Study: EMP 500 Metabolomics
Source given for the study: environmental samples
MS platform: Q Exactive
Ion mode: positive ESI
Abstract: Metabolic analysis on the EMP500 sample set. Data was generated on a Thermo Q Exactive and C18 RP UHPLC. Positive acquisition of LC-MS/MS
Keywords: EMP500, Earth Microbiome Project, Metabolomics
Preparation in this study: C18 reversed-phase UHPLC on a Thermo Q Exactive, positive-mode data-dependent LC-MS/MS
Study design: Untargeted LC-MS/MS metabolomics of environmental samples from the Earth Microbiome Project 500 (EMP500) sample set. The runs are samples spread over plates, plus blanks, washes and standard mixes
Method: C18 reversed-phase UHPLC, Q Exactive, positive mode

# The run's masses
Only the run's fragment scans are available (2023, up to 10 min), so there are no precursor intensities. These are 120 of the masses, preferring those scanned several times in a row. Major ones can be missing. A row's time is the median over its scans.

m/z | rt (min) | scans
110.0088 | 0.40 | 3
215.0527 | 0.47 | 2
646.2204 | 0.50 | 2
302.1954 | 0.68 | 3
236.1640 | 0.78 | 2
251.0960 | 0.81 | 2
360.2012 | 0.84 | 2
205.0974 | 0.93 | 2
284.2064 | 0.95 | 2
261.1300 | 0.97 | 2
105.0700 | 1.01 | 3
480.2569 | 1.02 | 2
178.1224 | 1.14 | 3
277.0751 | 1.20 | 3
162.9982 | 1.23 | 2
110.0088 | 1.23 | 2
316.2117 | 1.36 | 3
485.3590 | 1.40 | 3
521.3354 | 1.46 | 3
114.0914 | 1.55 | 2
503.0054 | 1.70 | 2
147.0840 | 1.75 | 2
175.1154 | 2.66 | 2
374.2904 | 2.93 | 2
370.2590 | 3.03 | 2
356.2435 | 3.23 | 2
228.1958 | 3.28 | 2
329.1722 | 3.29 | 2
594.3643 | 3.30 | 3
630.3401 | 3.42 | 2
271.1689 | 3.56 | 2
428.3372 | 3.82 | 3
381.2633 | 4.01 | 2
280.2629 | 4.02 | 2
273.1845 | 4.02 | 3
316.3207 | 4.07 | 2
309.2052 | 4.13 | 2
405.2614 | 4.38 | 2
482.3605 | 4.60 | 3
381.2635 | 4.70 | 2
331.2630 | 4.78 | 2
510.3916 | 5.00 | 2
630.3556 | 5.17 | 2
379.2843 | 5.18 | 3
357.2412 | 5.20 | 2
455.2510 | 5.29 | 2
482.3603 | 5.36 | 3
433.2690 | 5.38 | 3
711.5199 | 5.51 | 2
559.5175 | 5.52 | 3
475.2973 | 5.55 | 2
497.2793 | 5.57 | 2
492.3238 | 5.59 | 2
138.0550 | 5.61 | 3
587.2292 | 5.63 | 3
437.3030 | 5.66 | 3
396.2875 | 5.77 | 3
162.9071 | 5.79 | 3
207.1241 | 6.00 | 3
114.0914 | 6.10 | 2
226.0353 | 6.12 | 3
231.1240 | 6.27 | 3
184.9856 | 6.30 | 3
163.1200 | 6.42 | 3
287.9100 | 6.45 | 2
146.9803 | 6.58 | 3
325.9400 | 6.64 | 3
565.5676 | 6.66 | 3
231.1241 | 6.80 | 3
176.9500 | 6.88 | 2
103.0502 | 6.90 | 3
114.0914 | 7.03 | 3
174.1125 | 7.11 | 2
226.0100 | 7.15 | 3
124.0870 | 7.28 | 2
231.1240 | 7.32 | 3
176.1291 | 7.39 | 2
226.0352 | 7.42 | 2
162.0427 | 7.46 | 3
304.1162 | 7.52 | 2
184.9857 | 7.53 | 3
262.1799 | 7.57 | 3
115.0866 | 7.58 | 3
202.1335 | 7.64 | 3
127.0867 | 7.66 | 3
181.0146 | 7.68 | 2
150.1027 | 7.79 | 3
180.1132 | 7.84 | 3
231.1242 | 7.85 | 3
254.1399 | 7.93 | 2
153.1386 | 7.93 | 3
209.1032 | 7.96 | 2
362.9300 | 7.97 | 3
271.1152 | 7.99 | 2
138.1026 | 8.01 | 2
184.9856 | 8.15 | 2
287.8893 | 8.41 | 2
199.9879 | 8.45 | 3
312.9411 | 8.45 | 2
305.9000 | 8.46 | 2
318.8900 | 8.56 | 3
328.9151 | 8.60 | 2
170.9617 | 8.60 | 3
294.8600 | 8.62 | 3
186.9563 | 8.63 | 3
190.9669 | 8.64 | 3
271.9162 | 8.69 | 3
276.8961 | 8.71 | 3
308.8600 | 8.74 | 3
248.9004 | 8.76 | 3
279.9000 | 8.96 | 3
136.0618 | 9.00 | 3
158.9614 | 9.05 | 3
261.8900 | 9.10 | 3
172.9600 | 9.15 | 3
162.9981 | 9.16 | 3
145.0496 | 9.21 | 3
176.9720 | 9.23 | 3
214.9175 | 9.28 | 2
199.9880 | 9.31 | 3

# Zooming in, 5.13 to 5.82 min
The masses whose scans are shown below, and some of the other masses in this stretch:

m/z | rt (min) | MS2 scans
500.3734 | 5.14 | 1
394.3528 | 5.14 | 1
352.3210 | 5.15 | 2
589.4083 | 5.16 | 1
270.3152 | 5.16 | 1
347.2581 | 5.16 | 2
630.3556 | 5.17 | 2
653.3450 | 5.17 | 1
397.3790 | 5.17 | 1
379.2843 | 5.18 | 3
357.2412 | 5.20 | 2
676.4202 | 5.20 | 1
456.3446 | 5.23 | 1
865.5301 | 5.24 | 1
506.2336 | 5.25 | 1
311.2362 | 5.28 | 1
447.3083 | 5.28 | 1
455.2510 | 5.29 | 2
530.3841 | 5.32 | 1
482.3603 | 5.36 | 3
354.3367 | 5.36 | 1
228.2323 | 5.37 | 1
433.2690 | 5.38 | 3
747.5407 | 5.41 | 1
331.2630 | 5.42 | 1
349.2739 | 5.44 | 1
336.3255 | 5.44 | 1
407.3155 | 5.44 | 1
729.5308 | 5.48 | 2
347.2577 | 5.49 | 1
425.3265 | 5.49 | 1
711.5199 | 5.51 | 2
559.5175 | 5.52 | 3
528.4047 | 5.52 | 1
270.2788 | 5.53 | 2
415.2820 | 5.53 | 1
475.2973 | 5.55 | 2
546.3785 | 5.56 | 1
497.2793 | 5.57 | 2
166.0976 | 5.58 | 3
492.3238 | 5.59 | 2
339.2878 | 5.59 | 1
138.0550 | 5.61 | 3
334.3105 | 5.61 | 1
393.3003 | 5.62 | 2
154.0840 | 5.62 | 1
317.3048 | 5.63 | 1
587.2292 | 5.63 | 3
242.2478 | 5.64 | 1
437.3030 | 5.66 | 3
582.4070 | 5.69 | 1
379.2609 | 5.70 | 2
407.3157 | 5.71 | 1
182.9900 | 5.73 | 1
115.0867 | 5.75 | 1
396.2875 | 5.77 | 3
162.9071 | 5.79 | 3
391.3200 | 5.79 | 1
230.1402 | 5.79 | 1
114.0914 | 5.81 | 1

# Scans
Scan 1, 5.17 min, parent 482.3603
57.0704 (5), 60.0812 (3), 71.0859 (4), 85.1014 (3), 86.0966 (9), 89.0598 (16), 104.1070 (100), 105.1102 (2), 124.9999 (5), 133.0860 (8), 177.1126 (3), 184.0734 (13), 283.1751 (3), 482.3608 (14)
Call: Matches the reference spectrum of LPC O-16:0: C24H52NO6P, ion [M+H]+. (ether lysophosphatidylcholine).
Peak formulas, by exact mass: 57.0704: C4H9+ | 60.0812: C3H10N+ | 71.0859: C5H11+ | 85.1014: C6H13+ | 86.0966: C5H12N+ | 104.1070: C5H14NO+ | 124.9999: C2H6O4P+ | 184.0734: C5H15NO4P+ | 482.3608: C24H53NO6P+ precursor

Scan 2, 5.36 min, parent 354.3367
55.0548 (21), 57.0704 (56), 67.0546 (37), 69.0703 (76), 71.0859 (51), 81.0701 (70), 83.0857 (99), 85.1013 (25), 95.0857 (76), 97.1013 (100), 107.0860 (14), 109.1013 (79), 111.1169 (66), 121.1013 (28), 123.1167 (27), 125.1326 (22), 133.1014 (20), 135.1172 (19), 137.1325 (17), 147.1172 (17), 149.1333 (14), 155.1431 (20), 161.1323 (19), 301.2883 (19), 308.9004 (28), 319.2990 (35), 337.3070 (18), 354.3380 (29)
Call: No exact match. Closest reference: FA 22:1 amide ([M+H]+ 338.3417), shifted by +15.9949 (+O). That gives C22H43NO2 ([M+H]+). Most simply an extra oxygen (hydroxylated or oxidized form), position undetermined. The link is tentative.
Peak formulas, by exact mass: 55.0548: C4H7+ | 57.0704: C4H9+ | 67.0546: C5H7+ | 69.0703: C5H9+ | 71.0859: C5H11+ | 81.0701: C6H9+ | 83.0857: C6H11+ | 85.1013: C6H13+ | 95.0857: C7H11+ | 97.1013: C7H13+ | 107.0860: C8H11+ | 109.1013: C8H13+ | 111.1169: C8H15+ | 121.1013: C9H13+ | 123.1167: C9H15+ | 125.1326: C9H17+ | 135.1172: C10H15+ | 137.1325: C10H17+ | 149.1333: C11H17+ | 319.2990: C22H39O+ (H2O + NH3 lost) | 354.3380: C22H44NO2+ precursor

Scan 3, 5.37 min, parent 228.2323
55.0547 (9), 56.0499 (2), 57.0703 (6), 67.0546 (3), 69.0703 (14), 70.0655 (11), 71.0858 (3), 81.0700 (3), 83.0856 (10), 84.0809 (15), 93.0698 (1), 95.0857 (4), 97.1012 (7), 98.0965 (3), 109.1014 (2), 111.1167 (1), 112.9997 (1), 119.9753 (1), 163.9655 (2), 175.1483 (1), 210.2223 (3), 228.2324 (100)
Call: Ion formula C14H30NO+; adduct and structure open. Confidence 1.00.
Peak formulas, by exact mass: 55.0547: C4H7+ | 56.0499: C3H6N+ | 57.0703: C4H9+ | 67.0546: C5H7+ | 69.0703: C5H9+ | 70.0655: C4H8N+ | 71.0858: C5H11+ | 81.0700: C6H9+ | 83.0856: C6H11+ | 84.0809: C5H10N+ | 95.0857: C7H11+ | 97.1012: C7H13+ | 98.0965: C6H12N+ | 109.1014: C8H13+ | 111.1167: C8H15+ | 210.2223: C14H28N+ (H2O lost) | 228.2324: C14H30NO+ precursor

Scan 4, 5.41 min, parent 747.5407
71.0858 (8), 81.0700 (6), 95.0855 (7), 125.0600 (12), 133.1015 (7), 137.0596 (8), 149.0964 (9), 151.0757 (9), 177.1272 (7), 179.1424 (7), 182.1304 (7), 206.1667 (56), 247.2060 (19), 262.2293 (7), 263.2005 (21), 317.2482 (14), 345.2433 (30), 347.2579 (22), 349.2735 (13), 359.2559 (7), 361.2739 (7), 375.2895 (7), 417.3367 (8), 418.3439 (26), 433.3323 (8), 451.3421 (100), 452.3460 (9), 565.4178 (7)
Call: Ranked ion formulas (unconfirmed): C44H75O9+, score 0.73. If right, neutral C44H74O9, [M+H]+. Under C44H75O9+: peaks explained: 451.3421 C27H47O5+, 433.3323 C27H45O4+, 417.3367 C27H45O3+, 375.2895 C24H39O3+, 361.2739 C23H37O3+, 349.2735 C22H37O3+, 347.2579 C22H35O3+, 345.2433 C22H33O3+, 317.2482 C21H33O2+, 263.2005 C17H27O2+, 247.2060 C17H27O+, 179.1424 C12H19O+, 177.1272 C12H17O+, 151.0757 C9H11O2+, 149.0964 C10H13O+, 137.0596 C8H9O2+, 133.1015 C10H13+, 125.0600 C7H9O2+, 95.0855 C7H11+, 81.0700 C6H9+, 71.0858 C5H11+.

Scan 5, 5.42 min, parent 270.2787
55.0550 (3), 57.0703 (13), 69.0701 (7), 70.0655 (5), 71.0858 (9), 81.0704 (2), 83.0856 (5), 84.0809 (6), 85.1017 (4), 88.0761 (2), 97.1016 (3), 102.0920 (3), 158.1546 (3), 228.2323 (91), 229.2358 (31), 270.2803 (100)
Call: C17H36NO+; most likely C17H35NO as [M+H]+. No structure assigned. Confidence 0.97.
Peak formulas, by exact mass: 57.0703: C4H9+ | 69.0701: C5H9+ | 70.0655: C4H8N+ | 71.0858: C5H11+ | 83.0856: C6H11+ | 84.0809: C5H10N+ | 228.2323: C14H30NO+ (C3H6 lost) | 270.2803: C17H36NO+ precursor

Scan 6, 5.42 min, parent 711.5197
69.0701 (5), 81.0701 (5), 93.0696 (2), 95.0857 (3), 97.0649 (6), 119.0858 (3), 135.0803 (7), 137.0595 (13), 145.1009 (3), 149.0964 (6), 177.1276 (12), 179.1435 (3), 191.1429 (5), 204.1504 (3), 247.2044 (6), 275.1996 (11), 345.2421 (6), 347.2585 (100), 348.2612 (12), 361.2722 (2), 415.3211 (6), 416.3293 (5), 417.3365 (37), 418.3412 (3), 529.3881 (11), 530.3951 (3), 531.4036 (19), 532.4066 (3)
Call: Low-mass fragments fit 149.0964 C10H13O+, 97.0649 C6H9O+, 81.0701 C6H9+.

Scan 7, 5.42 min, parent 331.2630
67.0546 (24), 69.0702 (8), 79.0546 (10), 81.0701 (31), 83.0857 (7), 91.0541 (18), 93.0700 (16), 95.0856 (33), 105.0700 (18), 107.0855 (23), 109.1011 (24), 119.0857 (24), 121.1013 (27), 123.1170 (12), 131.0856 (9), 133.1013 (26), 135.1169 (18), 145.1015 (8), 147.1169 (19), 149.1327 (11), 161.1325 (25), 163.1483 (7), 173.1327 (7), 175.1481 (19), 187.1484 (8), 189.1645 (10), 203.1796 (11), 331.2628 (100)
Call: Ion formula C22H35O2+; adduct and structure open. Confidence 1.00. Class: Fatty Acyls.
Peak formulas, by exact mass: 67.0546: C5H7+ | 69.0702: C5H9+ | 79.0546: C6H7+ | 81.0701: C6H9+ | 83.0857: C6H11+ | 91.0541: C7H7+ | 93.0700: C7H9+ | 95.0856: C7H11+ | 105.0700: C8H9+ | 107.0855: C8H11+ | 109.1011: C8H13+ | 119.0857: C9H11+ | 121.1013: C9H13+ | 123.1170: C9H15+ | 131.0856: C10H11+ | 133.1013: C10H13+ | 135.1169: C10H15+ | 145.1015: C11H13+ | 147.1169: C11H15+ | 149.1327: C11H17+ | 161.1325: C12H17+ | 163.1483: C12H19+ | 173.1327: C13H17+ | 175.1481: C13H19+ | 187.1484: C14H19+ | 189.1645: C14H21+ | 203.1796: C15H23+ | 331.2628: C22H35O2+ precursor

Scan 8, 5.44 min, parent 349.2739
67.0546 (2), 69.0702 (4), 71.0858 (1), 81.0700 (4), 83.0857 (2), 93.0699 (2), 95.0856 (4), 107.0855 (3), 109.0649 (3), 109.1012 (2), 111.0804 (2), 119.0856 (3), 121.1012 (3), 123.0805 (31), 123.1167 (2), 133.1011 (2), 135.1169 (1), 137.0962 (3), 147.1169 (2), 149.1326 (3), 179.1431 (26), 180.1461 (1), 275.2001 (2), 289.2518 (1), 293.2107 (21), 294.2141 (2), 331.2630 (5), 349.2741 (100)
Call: Ion formula C22H37O3+; adduct and structure open. Confidence 1.00.
Peak formulas, by exact mass: 67.0546: C5H7+ | 69.0702: C5H9+ | 71.0858: C5H11+ | 81.0700: C6H9+ | 83.0857: C6H11+ | 93.0699: C7H9+ | 95.0856: C7H11+ | 107.0855: C8H11+ | 109.0649: C7H9O+ | 109.1012: C8H13+ | 111.0804: C7H11O+ | 119.0856: C9H11+ | 121.1012: C9H13+ | 123.0805: C8H11O+ | 123.1167: C9H15+ | 133.1011: C10H13+ | 135.1169: C10H15+ | 137.0962: C9H13O+ | 147.1169: C11H15+ | 149.1326: C11H17+ | 179.1431: C12H19O+ | 275.2001: C18H27O2+ (C4H10O lost) | 289.2518: C20H33O+ (C2H4O2 lost) | 293.2107: C18H29O3+ (C4H8 lost) | 331.2630: C22H35O2+ (H2O lost) | 349.2741: C22H37O3+ precursor

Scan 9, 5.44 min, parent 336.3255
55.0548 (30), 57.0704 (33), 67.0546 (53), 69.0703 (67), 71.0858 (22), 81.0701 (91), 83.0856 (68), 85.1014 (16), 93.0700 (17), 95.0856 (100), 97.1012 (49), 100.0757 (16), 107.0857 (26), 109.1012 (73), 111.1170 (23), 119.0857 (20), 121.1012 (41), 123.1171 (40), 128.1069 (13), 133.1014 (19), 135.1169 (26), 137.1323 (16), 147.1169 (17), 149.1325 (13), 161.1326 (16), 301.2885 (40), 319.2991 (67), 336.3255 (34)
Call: Appears at about the same time as scan 2, and together they fit one molecule, C22H43NO2, as [M+H]+ there and [M+H-H2O]+ here. The ion is then C22H42NO+.
Peak formulas, by exact mass: 55.0548: C4H7+ | 57.0704: C4H9+ | 67.0546: C5H7+ | 69.0703: C5H9+ | 71.0858: C5H11+ | 81.0701: C6H9+ | 83.0856: C6H11+ | 85.1014: C6H13+ | 93.0700: C7H9+ | 95.0856: C7H11+ | 97.1012: C7H13+ | 100.0757: C5H10NO+ | 107.0857: C8H11+ | 109.1012: C8H13+ | 111.1170: C8H15+ | 119.0857: C9H11+ | 121.1012: C9H13+ | 123.1171: C9H15+ | 128.1069: C7H14NO+ | 133.1014: C10H13+ | 135.1169: C10H15+ | 137.1323: C10H17+ | 147.1169: C11H15+ | 149.1325: C11H17+ | 161.1326: C12H17+ | 301.2885: C22H37+ (H2O + NH3 lost) | 319.2991: C22H39O+ (NH3 lost) | 336.3255: C22H42NO+ precursor

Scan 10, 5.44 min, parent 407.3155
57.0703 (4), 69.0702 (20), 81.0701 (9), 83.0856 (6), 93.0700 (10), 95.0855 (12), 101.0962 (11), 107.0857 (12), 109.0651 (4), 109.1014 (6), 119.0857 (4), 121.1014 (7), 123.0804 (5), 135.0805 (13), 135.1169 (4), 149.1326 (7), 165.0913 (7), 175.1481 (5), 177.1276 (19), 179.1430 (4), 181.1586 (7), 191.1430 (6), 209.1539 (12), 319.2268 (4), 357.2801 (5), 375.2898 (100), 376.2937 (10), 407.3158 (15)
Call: Ion formula C25H43O4+; adduct and structure open. Confidence 0.92.
Peak formulas, by exact mass: 57.0703: C4H9+ | 69.0702: C5H9+ | 81.0701: C6H9+ | 83.0856: C6H11+ | 93.0700: C7H9+ | 95.0855: C7H11+ | 101.0962: C6H13O+ | 107.0857: C8H11+ | 109.0651: C7H9O+ | 109.1014: C8H13+ | 119.0857: C9H11+ | 121.1014: C9H13+ | 123.0804: C8H11O+ | 135.0805: C9H11O+ | 135.1169: C10H15+ | 149.1326: C11H17+ | 165.0913: C10H13O2+ | 175.1481: C13H19+ | 177.1276: C12H17O+ | 179.1430: C12H19O+ | 181.1586: C12H21O+ | 191.1430: C13H19O+ | 209.1539: C13H21O2+ | 319.2268: C20H31O3+ (C5H12O lost) | 357.2801: C24H37O2+ | 375.2898: C24H39O3+ (CH4O lost) | 407.3158: C25H43O4+ precursor

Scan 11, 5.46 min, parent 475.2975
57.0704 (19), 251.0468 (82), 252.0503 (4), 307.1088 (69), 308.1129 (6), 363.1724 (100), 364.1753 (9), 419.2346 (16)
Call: C28H44O4P+; most likely C28H43O4P as [M+H]+. No structure assigned. Confidence 0.90. Class: Organic phosphoric acids and derivatives.
Peak formulas, by exact mass: 57.0704: C4H9+ | 251.0468: C12H12O4P+ | 307.1088: C16H20O4P+ | 363.1724: C20H28O4P+ | 419.2346: C24H36O4P+ (C4H8 lost)

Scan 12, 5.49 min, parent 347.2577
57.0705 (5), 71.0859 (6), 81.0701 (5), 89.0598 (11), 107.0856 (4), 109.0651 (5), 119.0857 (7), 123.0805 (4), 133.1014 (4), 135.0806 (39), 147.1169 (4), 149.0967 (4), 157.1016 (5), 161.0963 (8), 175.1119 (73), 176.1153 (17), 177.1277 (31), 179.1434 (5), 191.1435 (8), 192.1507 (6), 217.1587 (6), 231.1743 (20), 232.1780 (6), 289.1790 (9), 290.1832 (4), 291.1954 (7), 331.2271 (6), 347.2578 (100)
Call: Ion formula C22H35O3+; adduct and structure open. Confidence 0.99.
Peak formulas, by exact mass: 57.0705: C4H9+ | 71.0859: C5H11+ | 81.0701: C6H9+ | 107.0856: C8H11+ | 109.0651: C7H9O+ | 119.0857: C9H11+ | 123.0805: C8H11O+ | 133.1014: C10H13+ | 135.0806: C9H11O+ | 147.1169: C11H15+ | 149.0967: C10H13O+ | 157.1016: C12H13+ | 161.0963: C11H13O+ | 175.1119: C12H15O+ | 177.1277: C12H17O+ | 179.1434: C12H19O+ | 191.1435: C13H19O+ | 217.1587: C15H21O+ | 231.1743: C16H23O+ | 289.1790: C18H25O3+ (C4H10 lost) | 291.1954: C18H27O3+ (C4H8 lost) | 331.2271: C21H31O3+ (CH4 lost) | 347.2578: C22H35O3+ precursor

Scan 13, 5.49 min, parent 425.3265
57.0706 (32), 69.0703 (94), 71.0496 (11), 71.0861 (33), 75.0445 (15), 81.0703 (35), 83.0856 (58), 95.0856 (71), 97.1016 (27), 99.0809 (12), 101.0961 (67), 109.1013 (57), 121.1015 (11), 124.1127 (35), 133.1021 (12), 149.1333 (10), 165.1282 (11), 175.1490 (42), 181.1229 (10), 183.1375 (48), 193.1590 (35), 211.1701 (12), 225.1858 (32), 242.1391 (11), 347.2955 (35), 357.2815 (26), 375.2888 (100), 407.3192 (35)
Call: Ion formula C25H45O5+; adduct and structure open. Confidence 0.96.
Peak formulas, by exact mass: 57.0706: C4H9+ | 69.0703: C5H9+ | 71.0496: C4H7O+ | 71.0861: C5H11+ | 75.0445: C3H7O2+ | 81.0703: C6H9+ | 83.0856: C6H11+ | 95.0856: C7H11+ | 97.1016: C7H13+ | 99.0809: C6H11O+ | 101.0961: C6H13O+ | 109.1013: C8H13+ | 121.1015: C9H13+ | 133.1021: C10H13+ | 149.1333: C11H17+ | 165.1282: C11H17O+ | 175.1490: C13H19+ | 181.1229: C11H17O2+ | 183.1375: C11H19O2+ | 193.1590: C13H21O+ | 211.1701: C13H23O2+ | 225.1858: C14H25O2+ | 347.2955: C23H39O2+ (C2H6O3 lost) | 375.2888: C24H39O3+

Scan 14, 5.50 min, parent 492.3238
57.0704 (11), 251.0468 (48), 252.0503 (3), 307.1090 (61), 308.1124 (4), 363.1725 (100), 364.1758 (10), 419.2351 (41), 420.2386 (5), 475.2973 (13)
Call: Elutes with scan 11, and the two masses fit one molecule, C28H43O4P, as [M+H]+ there and [M+NH4]+ here. Tentatively bis(2,4-ditert-butylphenyl) hydrogen phosphate, CC(C)(C)c1ccc(OP(=O)(O)Oc2ccc(C(C)(C)C)cc2C(C)(C)C)c(C(C)(C)C)c1 (C28H43O4P, [M+NH4]+). Confidence 0.64. Class: Organic phosphoric acids and derivatives.
Peak formulas, by exact mass: 57.0704: C4H9+ | 251.0468: C12H12O4P+ | 307.1090: C16H20O4P+ | 363.1725: C20H28O4P+ | 419.2351: C24H36O4P+ (C4H11N lost) | 475.2973: C28H44O4P+ (NH3 lost)
Ranked candidates for C28H43O4P [M+NH4]+: bis(2,4-ditert-butylphenyl) hydrogen phosphate, CC(C)(C)c1ccc(OP(=O)(O)Oc2ccc(C(C)(C)C)cc2C(C)(C)C)c(C(C)(C)C)c1: 64% | bis(2,6-ditert-butylphenyl) hydrogen phosphate, CC(C)(C)c1cccc(C(C)(C)C)c1OP(=O)(O)Oc1c(C(C)(C)C)cccc1C(C)(C)C: 4% | bis(3,5-ditert-butylphenyl) hydrogen phosphate, CC(C)(C)c1cc(OP(=O)(O)Oc2cc(C(C)(C)C)cc(C(C)(C)C)c2)cc(C(C)(C)C)c1: 3% | none of these: 29%

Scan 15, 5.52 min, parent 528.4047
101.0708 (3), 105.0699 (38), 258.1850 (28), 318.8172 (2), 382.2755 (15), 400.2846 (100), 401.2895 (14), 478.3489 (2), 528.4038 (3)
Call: Tentative composition C33H54NO4+. Confidence 0.51.
Peak formulas, by exact mass: 105.0699: C8H9+ | 258.1850: C17H24NO+ | 382.2755: C25H36NO2+ | 400.2846: C25H38NO3+ | 528.4038: C33H54NO4+ precursor

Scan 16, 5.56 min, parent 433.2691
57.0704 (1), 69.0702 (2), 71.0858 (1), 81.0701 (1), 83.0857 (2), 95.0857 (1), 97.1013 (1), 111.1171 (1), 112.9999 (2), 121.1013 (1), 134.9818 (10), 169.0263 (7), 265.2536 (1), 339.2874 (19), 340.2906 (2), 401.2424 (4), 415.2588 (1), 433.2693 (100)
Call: C20H43NaO6P+; most likely C20H43O6P as [M+Na]+. No structure assigned. Confidence 0.94. Class: Glycerophospholipids.
Peak formulas, by exact mass: 57.0704: C4H9+ | 69.0702: C5H9+ | 71.0858: C5H11+ | 81.0701: C6H9+ | 83.0857: C6H11+ | 97.1013: C7H13+ | 111.1171: C8H15+ | 121.1013: C9H13+ | 134.9818: CH5NaO4P+ | 265.2536: C18H33O+ | 339.2874: C19H40NaO3+ (CH3O3P lost) | 401.2424: C19H39NaO5P+ (CH4O lost) | 415.2588: C20H41NaO5P+ (H2O lost) | 433.2693: C20H43NaO6P+ precursor
Ranked candidates for C20H43O6P [M+Na]+: mlpa(O-16:0), CCCCCCCCCCCCCCCCOCC(O)COP(=O)(O)OC: 46% | 2,3-dioctoxypropyl methyl hydrogen phosphate, CCCCCCCCOCC(COP(=O)(O)OC)OCCCCCCCC: 6% | none of these: 48%

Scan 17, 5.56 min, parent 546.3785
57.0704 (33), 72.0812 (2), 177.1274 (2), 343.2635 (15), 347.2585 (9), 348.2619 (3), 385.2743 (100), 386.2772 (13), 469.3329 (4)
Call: C32H52NO6+; most likely C32H48O6 as [M+NH4]+. No structure assigned. Confidence 0.91. Class: Prenol lipids.
Peak formulas, by exact mass: 57.0704: C4H9+ | 343.2635: C23H35O2+ | 347.2585: C22H35O3+ | 385.2743: C25H37O3+ | 469.3329: C30H45O4+ (C2H7NO2 lost)

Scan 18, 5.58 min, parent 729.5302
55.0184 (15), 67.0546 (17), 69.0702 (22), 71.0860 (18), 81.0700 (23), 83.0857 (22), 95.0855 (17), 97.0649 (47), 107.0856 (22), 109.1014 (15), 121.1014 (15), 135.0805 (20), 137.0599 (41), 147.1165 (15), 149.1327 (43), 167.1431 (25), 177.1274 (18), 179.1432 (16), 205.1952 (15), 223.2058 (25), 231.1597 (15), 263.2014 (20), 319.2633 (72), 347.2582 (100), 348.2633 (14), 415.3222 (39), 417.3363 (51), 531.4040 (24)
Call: Ranked ion formulas (unconfirmed): C44H73O8+, score 0.77. If right, neutral C44H72O8, [M+H]+. Under C44H73O8+: assigned product ions: 531.4040 C33H55O5+, 417.3363 C27H45O3+, 415.3222 C27H43O3+, 347.2582 C22H35O3+, 319.2633 C21H35O2+, 263.2014 C17H27O2+, 231.1597 C12H23O4+, 223.2058 C15H27O+, 205.1952 C15H25+, 179.1432 C12H19O+, 177.1274 C12H17O+, 167.1431 C11H19O+, 149.1327 C11H17+, 147.1165 C11H15+, 137.0599 C8H9O2+, 135.0805 C9H11O+, 121.1014 C9H13+, 109.1014 C8H13+, 107.0856 C8H11+, 97.0649 C6H9O+, 95.0855 C7H11+, 83.0857 C6H11+, 81.0700 C6H9+, 71.0860 C5H11+, 69.0702 C5H9+, 67.0546 C5H7+, 55.0184 C3H3O+.

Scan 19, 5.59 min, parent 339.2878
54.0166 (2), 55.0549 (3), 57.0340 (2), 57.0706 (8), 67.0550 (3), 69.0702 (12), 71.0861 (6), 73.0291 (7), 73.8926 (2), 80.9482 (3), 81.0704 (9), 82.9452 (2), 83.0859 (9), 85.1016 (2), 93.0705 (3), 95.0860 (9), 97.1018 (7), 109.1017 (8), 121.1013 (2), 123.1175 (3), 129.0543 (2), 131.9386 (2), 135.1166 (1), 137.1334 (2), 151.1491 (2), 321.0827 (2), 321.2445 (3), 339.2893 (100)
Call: Ion formula C21H39O3+; adduct and structure open. Confidence 1.00. Class: Glycerolipids.
Peak formulas, by exact mass: 55.0549: C4H7+ | 57.0340: C3H5O+ | 57.0706: C4H9+ | 67.0550: C5H7+ | 69.0702: C5H9+ | 71.0861: C5H11+ | 73.0291: C3H5O2+ | 81.0704: C6H9+ | 83.0859: C6H11+ | 85.1016: C6H13+ | 93.0705: C7H9+ | 95.0860: C7H11+ | 97.1018: C7H13+ | 109.1017: C8H13+ | 121.1013: C9H13+ | 123.1175: C9H15+ | 129.0543: C6H9O3+ | 135.1166: C10H15+ | 137.1334: C10H17+ | 151.1491: C11H19+ | 339.2893: C21H39O3+ precursor

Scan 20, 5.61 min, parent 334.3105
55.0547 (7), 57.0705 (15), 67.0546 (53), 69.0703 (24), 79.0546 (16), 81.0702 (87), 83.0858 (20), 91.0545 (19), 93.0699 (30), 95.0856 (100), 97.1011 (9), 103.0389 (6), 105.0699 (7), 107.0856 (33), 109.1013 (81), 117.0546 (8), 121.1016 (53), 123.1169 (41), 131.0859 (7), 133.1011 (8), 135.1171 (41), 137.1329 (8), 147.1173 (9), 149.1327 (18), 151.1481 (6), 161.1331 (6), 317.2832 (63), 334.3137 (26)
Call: Ion formula C22H40NO+; adduct and structure open. Confidence 1.00. Class: Fatty Acyls.
Peak formulas, by exact mass: 55.0547: C4H7+ | 57.0705: C4H9+ | 67.0546: C5H7+ | 69.0703: C5H9+ | 79.0546: C6H7+ | 81.0702: C6H9+ | 83.0858: C6H11+ | 91.0545: C7H7+ | 93.0699: C7H9+ | 95.0856: C7H11+ | 97.1011: C7H13+ | 105.0699: C8H9+ | 107.0856: C8H11+ | 109.1013: C8H13+ | 121.1016: C9H13+ | 123.1169: C9H15+ | 131.0859: C10H11+ | 133.1011: C10H13+ | 135.1171: C10H15+ | 137.1329: C10H17+ | 147.1173: C11H15+ | 149.1327: C11H17+ | 151.1481: C11H19+ | 161.1331: C12H17+ | 317.2832: C22H37O+ (NH3 lost) | 334.3137: C22H40NO+ precursor

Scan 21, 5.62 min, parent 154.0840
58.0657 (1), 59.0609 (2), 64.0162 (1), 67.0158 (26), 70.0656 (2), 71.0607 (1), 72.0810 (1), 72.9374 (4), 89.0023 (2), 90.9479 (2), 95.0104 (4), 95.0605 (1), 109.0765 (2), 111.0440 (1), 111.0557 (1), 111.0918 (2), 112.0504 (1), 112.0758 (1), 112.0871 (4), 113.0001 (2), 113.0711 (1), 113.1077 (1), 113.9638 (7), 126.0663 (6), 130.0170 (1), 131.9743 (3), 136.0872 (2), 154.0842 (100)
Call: Tentative composition C6H13NNaO2+. Confidence 0.68.
Peak formulas, by exact mass: 67.0158: C2H4NaO+ (C4H9NO lost) | 70.0656: C4H8N+ (C2H5NaO2 lost) | 95.0104: C3H4NaO2+ (C3H9N lost) | 154.0842: C6H13NNaO2+ precursor
Ranked candidates for C6H13NO2 [M+Na]+: Isoleucine, CCC(C)C(N)C(=O)O: 26% | Leucine, CC(C)CC(N)C(=O)O: 11% | (2-amino-2-methylpropyl) acetate, CC(=O)OCC(C)(C)N: 7% | none of these: 56%

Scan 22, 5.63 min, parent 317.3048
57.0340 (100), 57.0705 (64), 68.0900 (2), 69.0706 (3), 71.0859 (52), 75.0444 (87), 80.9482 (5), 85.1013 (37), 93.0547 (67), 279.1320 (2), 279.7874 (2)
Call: [M+H]+ of C19H40O3. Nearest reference: MG O-16:0; the fit is partial. The spectrum gives chain length, not branching or attachment site. (ether monoacylglycerol).
Peak formulas, by exact mass: 57.0340: C3H5O+ | 57.0705: C4H9+ | 69.0706: C5H9+ | 71.0859: C5H11+ | 75.0444: C3H7O2+ | 85.1013: C6H13+ | 93.0547: C3H9O3+

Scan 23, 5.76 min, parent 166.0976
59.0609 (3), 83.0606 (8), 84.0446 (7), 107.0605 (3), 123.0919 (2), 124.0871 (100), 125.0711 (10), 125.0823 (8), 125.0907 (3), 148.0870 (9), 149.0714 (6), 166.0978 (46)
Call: Ion formula C8H12N3O+; adduct and structure open. Confidence 0.99.
Peak formulas, by exact mass: 83.0606: C4H7N2+ (C4H5NO lost) | 84.0446: C4H6NO+ (C4H6N2 lost) | 124.0871: C6H10N3+ (C2H2O lost) | 125.0711: C6H9N2O+ (C2H3N lost) | 148.0870: C8H10N3+ (H2O lost) | 149.0714: C8H9N2O+ (NH3 lost) | 166.0978: C8H12N3O+ precursor

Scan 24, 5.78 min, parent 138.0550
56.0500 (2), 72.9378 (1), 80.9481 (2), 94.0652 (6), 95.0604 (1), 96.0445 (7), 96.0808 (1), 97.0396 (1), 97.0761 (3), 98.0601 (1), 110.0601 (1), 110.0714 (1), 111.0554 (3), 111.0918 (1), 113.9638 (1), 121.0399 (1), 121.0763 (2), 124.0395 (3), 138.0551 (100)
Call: Ion formula C7H8NO2+; adduct and structure open. Confidence 1.00. Class: Pyridines and derivatives.
Peak formulas, by exact mass: 56.0500: C3H6N+ (C4H2O2 lost) | 94.0652: C6H8N+ (CO2 lost) | 96.0445: C5H6NO+ (C2H2O lost) | 110.0601: C6H8NO+ (CO lost) | 124.0395: C6H6NO2+ (CH2 lost) | 138.0551: C7H8NO2+ precursor

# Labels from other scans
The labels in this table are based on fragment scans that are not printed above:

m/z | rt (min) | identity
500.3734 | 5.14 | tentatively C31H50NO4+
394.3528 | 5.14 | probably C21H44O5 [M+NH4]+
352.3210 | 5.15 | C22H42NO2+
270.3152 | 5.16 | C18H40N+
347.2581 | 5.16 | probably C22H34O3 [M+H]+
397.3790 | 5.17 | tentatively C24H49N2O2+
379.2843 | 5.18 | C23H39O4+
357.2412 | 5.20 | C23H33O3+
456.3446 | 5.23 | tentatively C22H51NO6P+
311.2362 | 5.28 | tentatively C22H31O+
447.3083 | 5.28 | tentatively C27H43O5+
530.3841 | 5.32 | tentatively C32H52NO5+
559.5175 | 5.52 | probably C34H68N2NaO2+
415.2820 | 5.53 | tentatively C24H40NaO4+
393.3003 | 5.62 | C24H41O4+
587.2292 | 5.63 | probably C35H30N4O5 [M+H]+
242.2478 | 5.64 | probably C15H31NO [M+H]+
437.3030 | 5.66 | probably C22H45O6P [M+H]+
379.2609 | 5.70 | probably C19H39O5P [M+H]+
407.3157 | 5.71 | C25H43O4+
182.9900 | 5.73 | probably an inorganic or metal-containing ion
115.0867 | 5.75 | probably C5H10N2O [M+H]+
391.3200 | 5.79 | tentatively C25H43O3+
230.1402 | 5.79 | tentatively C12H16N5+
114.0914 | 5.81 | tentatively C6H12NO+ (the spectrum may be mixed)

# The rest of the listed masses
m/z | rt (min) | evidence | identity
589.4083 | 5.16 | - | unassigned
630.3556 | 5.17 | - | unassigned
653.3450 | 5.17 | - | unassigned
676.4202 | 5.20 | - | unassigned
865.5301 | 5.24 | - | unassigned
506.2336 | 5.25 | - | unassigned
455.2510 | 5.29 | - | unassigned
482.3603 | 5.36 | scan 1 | putatively LPC O-16:0, C24H52NO6P [M+H]+
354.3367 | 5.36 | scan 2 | probably C22H43NO2 [M+H]+
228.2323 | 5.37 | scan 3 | C14H30NO+
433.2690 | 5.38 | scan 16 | probably C20H43O6P [M+Na]+
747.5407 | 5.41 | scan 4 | unassigned
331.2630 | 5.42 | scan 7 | C22H35O2+
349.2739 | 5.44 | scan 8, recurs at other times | C22H37O3+ (perhaps background, or a peak's tail)
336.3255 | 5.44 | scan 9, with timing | probably [M+H-H2O]+ of the molecule that gives 354.3367 (C22H43NO2)
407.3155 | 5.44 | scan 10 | C25H43O4+
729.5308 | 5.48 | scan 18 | unassigned
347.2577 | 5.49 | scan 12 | C22H35O3+
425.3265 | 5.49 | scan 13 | C25H45O5+
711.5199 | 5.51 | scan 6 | unassigned
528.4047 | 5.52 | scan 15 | tentatively C33H54NO4+
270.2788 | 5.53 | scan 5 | probably C17H35NO [M+H]+
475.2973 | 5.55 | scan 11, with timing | probably [M+H]+ of the molecule that gives 492.3238 (C28H43O4P), usually a lab contaminant
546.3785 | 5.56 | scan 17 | probably C32H48O6 [M+NH4]+
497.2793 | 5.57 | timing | probably [M+Na]+ of the molecule that gives 492.3238 (C28H43O4P), usually a lab contaminant
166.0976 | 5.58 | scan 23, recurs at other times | C8H12N3O+ (perhaps background, or a peak's tail)
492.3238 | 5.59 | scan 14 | tentatively bis(2,4-ditert-butylphenyl) hydrogen phosphate, C28H43O4P [M+NH4]+, usually a lab contaminant
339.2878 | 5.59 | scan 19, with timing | C21H39O3+, though it may just be [M+Na]+ of the molecule that gives 317.3048 (tentatively MG O-16:0 or an isomer)
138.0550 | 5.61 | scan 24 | C7H8NO2+
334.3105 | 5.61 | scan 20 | C22H40NO+
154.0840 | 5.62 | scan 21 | tentatively C6H13NNaO2+
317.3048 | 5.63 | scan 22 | tentatively MG O-16:0 or an isomer, C19H40O3 [M+H]+
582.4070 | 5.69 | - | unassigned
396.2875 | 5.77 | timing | probably [M+NH4]+ of the molecule that gives 379.2609 (C19H39O5P)
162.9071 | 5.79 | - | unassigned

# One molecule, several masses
- At 5.36 min, 2 masses probably come from one molecule, C22H43NO2: 354.3367 [M+H]+ and 336.3255 [M+H-H2O]+.
- At 5.59 min, 3 masses probably come from one molecule, tentatively bis(2,4-ditert-butylphenyl) hydrogen phosphate (C28H43O4P), usually a lab contaminant: 492.3238 [M+NH4]+, 475.2973 [M+H]+ and 497.2793 [M+Na]+.
- At 5.70 min, 2 masses probably come from one molecule, C19H39O5P: 379.2609 [M+H]+ and 396.2875 [M+NH4]+.